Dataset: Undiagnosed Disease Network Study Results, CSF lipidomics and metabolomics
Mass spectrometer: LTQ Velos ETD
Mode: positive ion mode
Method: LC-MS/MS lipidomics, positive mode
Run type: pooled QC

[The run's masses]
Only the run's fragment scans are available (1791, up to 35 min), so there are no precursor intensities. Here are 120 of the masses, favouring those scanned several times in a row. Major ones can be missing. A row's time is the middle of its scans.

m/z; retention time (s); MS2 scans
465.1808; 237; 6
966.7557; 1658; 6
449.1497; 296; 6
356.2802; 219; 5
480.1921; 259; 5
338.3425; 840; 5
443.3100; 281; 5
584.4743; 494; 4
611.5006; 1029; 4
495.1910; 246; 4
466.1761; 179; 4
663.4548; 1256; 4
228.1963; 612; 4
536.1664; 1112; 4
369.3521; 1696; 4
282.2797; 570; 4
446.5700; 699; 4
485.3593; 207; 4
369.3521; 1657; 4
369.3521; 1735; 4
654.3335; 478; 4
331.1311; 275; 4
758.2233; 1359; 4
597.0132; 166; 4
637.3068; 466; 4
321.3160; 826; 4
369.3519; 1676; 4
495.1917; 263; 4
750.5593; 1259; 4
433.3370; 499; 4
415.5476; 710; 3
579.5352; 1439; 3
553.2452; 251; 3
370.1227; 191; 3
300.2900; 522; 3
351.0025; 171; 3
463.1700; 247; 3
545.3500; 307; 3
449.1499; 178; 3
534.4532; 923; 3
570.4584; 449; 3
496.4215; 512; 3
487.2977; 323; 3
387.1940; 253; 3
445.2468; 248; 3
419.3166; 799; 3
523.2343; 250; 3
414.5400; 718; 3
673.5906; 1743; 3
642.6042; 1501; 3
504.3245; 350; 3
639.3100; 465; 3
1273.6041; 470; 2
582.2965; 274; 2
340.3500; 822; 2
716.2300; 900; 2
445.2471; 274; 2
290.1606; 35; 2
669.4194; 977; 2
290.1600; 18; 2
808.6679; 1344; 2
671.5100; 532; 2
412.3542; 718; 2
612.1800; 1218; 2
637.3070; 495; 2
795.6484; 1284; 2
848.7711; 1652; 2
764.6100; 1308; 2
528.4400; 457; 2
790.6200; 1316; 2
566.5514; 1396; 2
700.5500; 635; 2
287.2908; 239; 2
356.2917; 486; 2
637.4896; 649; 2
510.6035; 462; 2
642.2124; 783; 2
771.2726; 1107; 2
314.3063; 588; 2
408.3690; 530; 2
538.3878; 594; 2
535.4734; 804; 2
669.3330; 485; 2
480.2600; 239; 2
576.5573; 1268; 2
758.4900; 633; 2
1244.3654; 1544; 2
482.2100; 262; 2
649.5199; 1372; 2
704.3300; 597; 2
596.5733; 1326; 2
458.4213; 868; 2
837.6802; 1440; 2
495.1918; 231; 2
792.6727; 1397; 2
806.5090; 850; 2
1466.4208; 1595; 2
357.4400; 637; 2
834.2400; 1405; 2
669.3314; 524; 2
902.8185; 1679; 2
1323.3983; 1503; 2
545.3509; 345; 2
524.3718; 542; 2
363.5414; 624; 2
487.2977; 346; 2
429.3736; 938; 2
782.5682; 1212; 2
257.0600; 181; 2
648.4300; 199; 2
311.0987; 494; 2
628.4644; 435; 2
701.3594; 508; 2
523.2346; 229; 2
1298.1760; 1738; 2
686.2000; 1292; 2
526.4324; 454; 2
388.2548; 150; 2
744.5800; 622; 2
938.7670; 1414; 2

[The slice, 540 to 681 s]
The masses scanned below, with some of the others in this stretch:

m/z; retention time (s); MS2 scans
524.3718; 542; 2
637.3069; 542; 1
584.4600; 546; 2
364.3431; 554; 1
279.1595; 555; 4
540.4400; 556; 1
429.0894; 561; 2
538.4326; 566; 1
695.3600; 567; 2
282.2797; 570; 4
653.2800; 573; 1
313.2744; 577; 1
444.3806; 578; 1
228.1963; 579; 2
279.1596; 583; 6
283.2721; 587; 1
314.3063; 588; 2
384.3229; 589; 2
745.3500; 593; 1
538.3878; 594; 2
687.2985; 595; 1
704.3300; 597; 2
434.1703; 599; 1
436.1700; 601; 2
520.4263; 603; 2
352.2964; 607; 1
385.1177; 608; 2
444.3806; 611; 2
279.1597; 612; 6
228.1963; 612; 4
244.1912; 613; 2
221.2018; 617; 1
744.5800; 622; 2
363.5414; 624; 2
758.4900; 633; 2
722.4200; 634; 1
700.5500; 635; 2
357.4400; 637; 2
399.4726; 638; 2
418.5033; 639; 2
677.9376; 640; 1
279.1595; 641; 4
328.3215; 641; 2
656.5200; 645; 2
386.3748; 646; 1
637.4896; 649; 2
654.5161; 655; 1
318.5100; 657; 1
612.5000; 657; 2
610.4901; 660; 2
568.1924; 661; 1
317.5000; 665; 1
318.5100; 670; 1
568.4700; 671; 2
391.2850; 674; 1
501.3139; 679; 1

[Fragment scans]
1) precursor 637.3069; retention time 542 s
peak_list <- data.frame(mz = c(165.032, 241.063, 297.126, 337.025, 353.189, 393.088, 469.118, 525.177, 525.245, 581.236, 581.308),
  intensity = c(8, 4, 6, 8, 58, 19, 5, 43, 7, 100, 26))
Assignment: Formula: undetermined. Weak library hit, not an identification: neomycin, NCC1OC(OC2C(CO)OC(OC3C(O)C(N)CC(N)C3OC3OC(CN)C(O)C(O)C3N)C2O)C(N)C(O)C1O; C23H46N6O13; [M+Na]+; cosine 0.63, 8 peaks.

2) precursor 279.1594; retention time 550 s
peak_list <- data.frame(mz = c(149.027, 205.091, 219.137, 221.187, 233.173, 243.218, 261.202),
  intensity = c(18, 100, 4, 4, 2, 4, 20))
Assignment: The ion is C16H23O4+. Much of the strong signal is not assigned to this ion.

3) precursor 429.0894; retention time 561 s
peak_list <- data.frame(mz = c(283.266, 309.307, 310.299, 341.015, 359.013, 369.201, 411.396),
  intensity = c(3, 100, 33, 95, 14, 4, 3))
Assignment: Reads as siloxane background ion.

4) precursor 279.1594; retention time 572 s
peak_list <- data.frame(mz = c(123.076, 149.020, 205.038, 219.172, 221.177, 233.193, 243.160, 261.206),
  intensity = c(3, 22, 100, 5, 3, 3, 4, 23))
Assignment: The ion is C16H23O4+. This scan alone may not settle the call. Much of the strong signal is not assigned to this ion.

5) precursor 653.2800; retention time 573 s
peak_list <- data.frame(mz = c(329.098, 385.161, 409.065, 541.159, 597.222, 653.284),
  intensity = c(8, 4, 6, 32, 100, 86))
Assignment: Ranked ion formulas (unconfirmed): C36H40F3N2O6+ 0.29. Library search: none.

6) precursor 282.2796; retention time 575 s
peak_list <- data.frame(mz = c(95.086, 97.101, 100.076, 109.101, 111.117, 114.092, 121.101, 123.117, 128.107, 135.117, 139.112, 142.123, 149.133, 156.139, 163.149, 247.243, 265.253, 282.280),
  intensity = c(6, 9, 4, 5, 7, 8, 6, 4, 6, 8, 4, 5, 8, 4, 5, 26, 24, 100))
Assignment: A weak lead: FA 18:1 amide, C18H35NO, [M+H]+.
Peak assignments:
95.086 C7H11+
97.101 C7H13+
100.076 C5H10NO+
109.101 C8H13+
111.117 C8H15+
114.092 C6H12NO+
121.101 C9H13+
123.117 C9H15+
128.107 C7H14NO+
135.117 C10H15+
139.112 C9H15O+
142.123 C8H16NO+
149.133 C11H17+
156.139 C9H18NO+
247.243 C18H31+ loss of H2O + NH3
265.253 C18H33O+ loss of NH3
282.280 C18H36NO+ precursor

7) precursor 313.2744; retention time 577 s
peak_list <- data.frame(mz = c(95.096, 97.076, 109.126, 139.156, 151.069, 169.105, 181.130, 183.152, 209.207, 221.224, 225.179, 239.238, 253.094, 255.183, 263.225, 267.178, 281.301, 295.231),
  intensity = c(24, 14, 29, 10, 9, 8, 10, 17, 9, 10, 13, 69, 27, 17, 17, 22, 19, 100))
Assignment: Ion formula probably C19H37O3+. This scan alone may not settle the call.

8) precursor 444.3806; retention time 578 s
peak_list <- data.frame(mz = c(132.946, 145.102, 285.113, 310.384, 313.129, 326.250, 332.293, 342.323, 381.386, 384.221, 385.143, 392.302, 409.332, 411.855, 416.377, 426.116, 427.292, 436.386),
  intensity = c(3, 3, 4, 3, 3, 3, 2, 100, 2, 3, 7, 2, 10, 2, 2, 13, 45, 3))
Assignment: Ion formula probably C24H50N3O4+. This scan alone may not settle the call.

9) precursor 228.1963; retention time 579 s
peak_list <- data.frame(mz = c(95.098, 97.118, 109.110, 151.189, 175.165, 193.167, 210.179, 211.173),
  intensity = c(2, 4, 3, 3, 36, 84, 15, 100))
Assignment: The ion is C13H26NO2+. This scan alone may not settle the call. Much of the strong signal is not assigned to this ion.

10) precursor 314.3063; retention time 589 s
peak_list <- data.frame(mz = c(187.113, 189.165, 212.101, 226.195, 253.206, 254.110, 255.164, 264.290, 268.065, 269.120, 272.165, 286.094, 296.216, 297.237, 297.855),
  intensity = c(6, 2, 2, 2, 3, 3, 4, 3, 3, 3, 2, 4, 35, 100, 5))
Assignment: Ion formula probably C19H40NO2+. Much of the strong signal is not assigned to this ion.

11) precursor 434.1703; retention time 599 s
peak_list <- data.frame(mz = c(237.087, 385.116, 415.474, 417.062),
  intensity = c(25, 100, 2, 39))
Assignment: Likely Lubeluzole, CN(c1nc2ccccc2s1)C1CCN(CC(O)COc2ccc(F)c(F)c2)CC1 (C22H25F2N3O2S, [M+H]+). This scan alone may not settle the call.
Candidates for C22H25F2N3O2S [M+H]+, with the chance of each:
Lubeluzole, CN(c1nc2ccccc2s1)C1CCN(CC(O)COc2ccc(F)c(F)c2)CC1: 0.84
other: 0.16
Peak assignments:
385.116 C21H19F2N2OS+

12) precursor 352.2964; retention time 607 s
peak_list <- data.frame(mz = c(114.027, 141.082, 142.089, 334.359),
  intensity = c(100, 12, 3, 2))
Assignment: Ion formula probably C20H38N3O2+. Much of the strong signal is not assigned to this ion.

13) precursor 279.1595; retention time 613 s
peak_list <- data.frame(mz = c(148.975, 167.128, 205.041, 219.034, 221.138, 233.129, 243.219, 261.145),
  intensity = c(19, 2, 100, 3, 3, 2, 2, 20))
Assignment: The ion is C16H23O4+. This scan alone may not settle the call. Much of the strong signal is not assigned to this ion.

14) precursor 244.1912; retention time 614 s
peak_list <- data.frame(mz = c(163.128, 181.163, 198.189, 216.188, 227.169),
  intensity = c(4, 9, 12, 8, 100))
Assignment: Ion formula probably C13H26NO3+. This scan alone may not settle the call. Much of the strong signal is not assigned to this ion.

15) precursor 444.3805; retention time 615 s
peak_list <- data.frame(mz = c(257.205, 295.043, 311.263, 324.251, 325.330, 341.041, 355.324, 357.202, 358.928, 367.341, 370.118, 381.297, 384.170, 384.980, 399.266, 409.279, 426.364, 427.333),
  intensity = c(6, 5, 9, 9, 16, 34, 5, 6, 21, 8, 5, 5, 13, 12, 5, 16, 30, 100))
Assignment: Reads as siloxane background ion. This scan alone may not settle the call.

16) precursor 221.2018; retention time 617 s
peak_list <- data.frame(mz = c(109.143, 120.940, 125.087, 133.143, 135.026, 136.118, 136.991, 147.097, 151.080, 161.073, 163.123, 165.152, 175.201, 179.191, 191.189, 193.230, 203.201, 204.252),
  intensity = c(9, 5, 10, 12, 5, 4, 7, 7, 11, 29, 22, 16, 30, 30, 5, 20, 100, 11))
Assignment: Ion formula probably C14H25N2+. This scan alone may not settle the call.

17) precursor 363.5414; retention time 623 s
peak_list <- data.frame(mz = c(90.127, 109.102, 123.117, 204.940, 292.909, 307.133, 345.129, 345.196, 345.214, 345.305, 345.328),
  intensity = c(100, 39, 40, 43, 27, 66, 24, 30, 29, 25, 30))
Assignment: Fragments with one fitting formula: 123.117 C9H15+, 109.102 C8H13+. Formula: undetermined. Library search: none.

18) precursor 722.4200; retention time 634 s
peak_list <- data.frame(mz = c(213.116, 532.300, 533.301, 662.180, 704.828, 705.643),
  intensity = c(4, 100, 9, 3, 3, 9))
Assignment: Ion formula probably C42H57N3NaO6+. This scan alone may not settle the call.
Peak assignments:
532.300 C31H43NNaO5+

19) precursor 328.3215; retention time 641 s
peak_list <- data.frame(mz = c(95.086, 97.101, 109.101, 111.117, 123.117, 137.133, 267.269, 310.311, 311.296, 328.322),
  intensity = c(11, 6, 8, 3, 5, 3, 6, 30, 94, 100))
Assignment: Likely NAE 18:0, CCCCCCCCCCCCCCCCCC(=O)NCCO or a close isomer (C20H41NO2, [M+H]+). Class: Organonitrogen compounds.
Peak assignments:
95.086 C7H11+
97.101 C7H13+
109.101 C8H13+
123.117 C9H15+
267.269 C18H35O+ loss of C2H7NO
310.311 C20H40NO+ loss of H2O
311.296 C20H39O2+ loss of NH3
328.322 C20H42NO2+ precursor

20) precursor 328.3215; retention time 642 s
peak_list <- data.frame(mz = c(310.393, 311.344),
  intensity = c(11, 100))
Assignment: Ion formula probably C20H42NO2+. This scan alone may not settle the call. Much of the strong signal is not assigned to this ion.

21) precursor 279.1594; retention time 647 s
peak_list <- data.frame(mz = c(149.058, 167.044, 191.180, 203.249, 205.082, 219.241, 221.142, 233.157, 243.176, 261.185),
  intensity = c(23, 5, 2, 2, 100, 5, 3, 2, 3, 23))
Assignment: Ion formula probably C16H23O4+. Much of the strong signal is not assigned to this ion.

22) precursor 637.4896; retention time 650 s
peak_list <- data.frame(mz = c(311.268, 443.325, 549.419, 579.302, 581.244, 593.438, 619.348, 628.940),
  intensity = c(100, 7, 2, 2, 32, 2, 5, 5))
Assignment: The ion is C34H69O10+. This scan alone may not settle the call. Much of the strong signal is not assigned to this ion.

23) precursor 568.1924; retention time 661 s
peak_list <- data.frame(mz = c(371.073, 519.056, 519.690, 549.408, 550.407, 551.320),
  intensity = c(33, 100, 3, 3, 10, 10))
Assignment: Reads as siloxane background ion. This scan alone may not settle the call.

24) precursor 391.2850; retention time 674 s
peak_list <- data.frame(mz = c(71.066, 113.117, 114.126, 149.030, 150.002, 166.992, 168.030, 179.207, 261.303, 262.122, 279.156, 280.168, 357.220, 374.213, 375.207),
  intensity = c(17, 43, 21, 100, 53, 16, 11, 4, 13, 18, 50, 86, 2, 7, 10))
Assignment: Ion formula probably C24H39O4+. Much of the strong signal is not assigned to this ion.

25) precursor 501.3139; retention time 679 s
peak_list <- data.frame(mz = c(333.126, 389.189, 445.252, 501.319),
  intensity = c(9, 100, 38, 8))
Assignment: Likely formula C30H45O4P ([M+H]+, ion C30H46O4P+).
Candidates for C30H45O4P [M+H]+, with the chance of each:
CC1c2cc(C(C)(C)C)cc(C(C)(C)C)c2OP(=O)(O)Oc2c1cc(C(C)(C)C)cc2C(C)(C)C: 0.22
Cc1c(C(C)(C)C)cc(C(C)(C)C)c2c1-c1c(C)c(C(C)(C)C)cc(C(C)(C)C)c1OP(=O)(O)O2: 0.06
CC(C)(C)c1cc2c(c(C(C)(C)C)c1)OP(=O)(O)Oc1c(cc(C(C)(C)C)cc1C(C)(C)C)CC2: 0.04
other: 0.68
Peak assignments:
333.126 C18H22O4P+
389.189 C22H30O4P+
445.252 C26H38O4P+ loss of C4H8
501.319 C30H46O4P+ precursor

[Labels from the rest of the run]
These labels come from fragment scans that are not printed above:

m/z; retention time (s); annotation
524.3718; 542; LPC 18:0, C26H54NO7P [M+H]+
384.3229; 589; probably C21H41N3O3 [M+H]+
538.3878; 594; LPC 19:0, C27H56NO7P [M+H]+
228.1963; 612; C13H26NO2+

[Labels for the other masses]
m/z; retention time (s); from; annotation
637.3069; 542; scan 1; unknown
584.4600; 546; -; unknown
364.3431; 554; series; likely an ethoxylated polymer, one of a series 44.026 Da apart in neutral mass
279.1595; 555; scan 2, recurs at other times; probably C16H23O4+ (the spectrum may be mixed) (perhaps background, or a peak's tail)
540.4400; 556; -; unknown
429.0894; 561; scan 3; probably a siloxane background ion
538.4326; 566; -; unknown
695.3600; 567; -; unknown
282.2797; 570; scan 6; tentatively FA 18:1 amide, C18H35NO [M+H]+, usually a lab contaminant
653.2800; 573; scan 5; unknown
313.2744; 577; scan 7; tentatively C19H37O3+
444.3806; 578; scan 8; tentatively C24H50N3O4+
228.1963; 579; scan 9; probably C13H26NO2+ (the spectrum may be mixed)
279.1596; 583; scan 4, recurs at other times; probably C16H23O4+ (the spectrum may be mixed) (perhaps background, or a peak's tail)
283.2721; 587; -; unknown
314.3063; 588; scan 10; tentatively C19H40NO2+ (the spectrum may be mixed)
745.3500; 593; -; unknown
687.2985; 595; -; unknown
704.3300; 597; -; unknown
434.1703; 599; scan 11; likely Lubeluzole, C22H25F2N3O2S [M+H]+
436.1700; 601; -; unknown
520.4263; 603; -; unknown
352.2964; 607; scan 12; tentatively C20H38N3O2+ (the spectrum may be mixed)
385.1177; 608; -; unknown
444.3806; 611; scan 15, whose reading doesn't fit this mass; unknown
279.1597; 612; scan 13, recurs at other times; probably C16H23O4+ (the spectrum may be mixed) (perhaps background, or a peak's tail)
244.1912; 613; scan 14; tentatively C13H26NO3+ (the spectrum may be mixed)
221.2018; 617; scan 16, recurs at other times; tentatively C14H25N2+ (perhaps background, or a peak's tail)
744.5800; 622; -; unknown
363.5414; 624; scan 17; unknown
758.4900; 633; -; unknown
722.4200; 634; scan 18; tentatively C42H57N3NaO6+
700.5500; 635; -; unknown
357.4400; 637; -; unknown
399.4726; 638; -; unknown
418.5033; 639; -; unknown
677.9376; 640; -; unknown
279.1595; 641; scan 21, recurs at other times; tentatively C16H23O4+ (the spectrum may be mixed) (perhaps background, or a peak's tail)
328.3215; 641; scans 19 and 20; likely NAE 18:0 or an isomer, C20H41NO2 [M+H]+
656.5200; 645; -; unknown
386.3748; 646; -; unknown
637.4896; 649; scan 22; probably C34H69O10+ (the spectrum may be mixed)
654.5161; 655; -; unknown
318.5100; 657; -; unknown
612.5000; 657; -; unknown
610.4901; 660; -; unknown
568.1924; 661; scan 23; probably a siloxane background ion
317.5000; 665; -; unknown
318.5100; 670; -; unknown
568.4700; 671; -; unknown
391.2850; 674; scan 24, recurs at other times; tentatively C24H39O4+ (the spectrum may be mixed) (perhaps background, or a peak's tail)
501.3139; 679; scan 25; probably C30H45O4P [M+H]+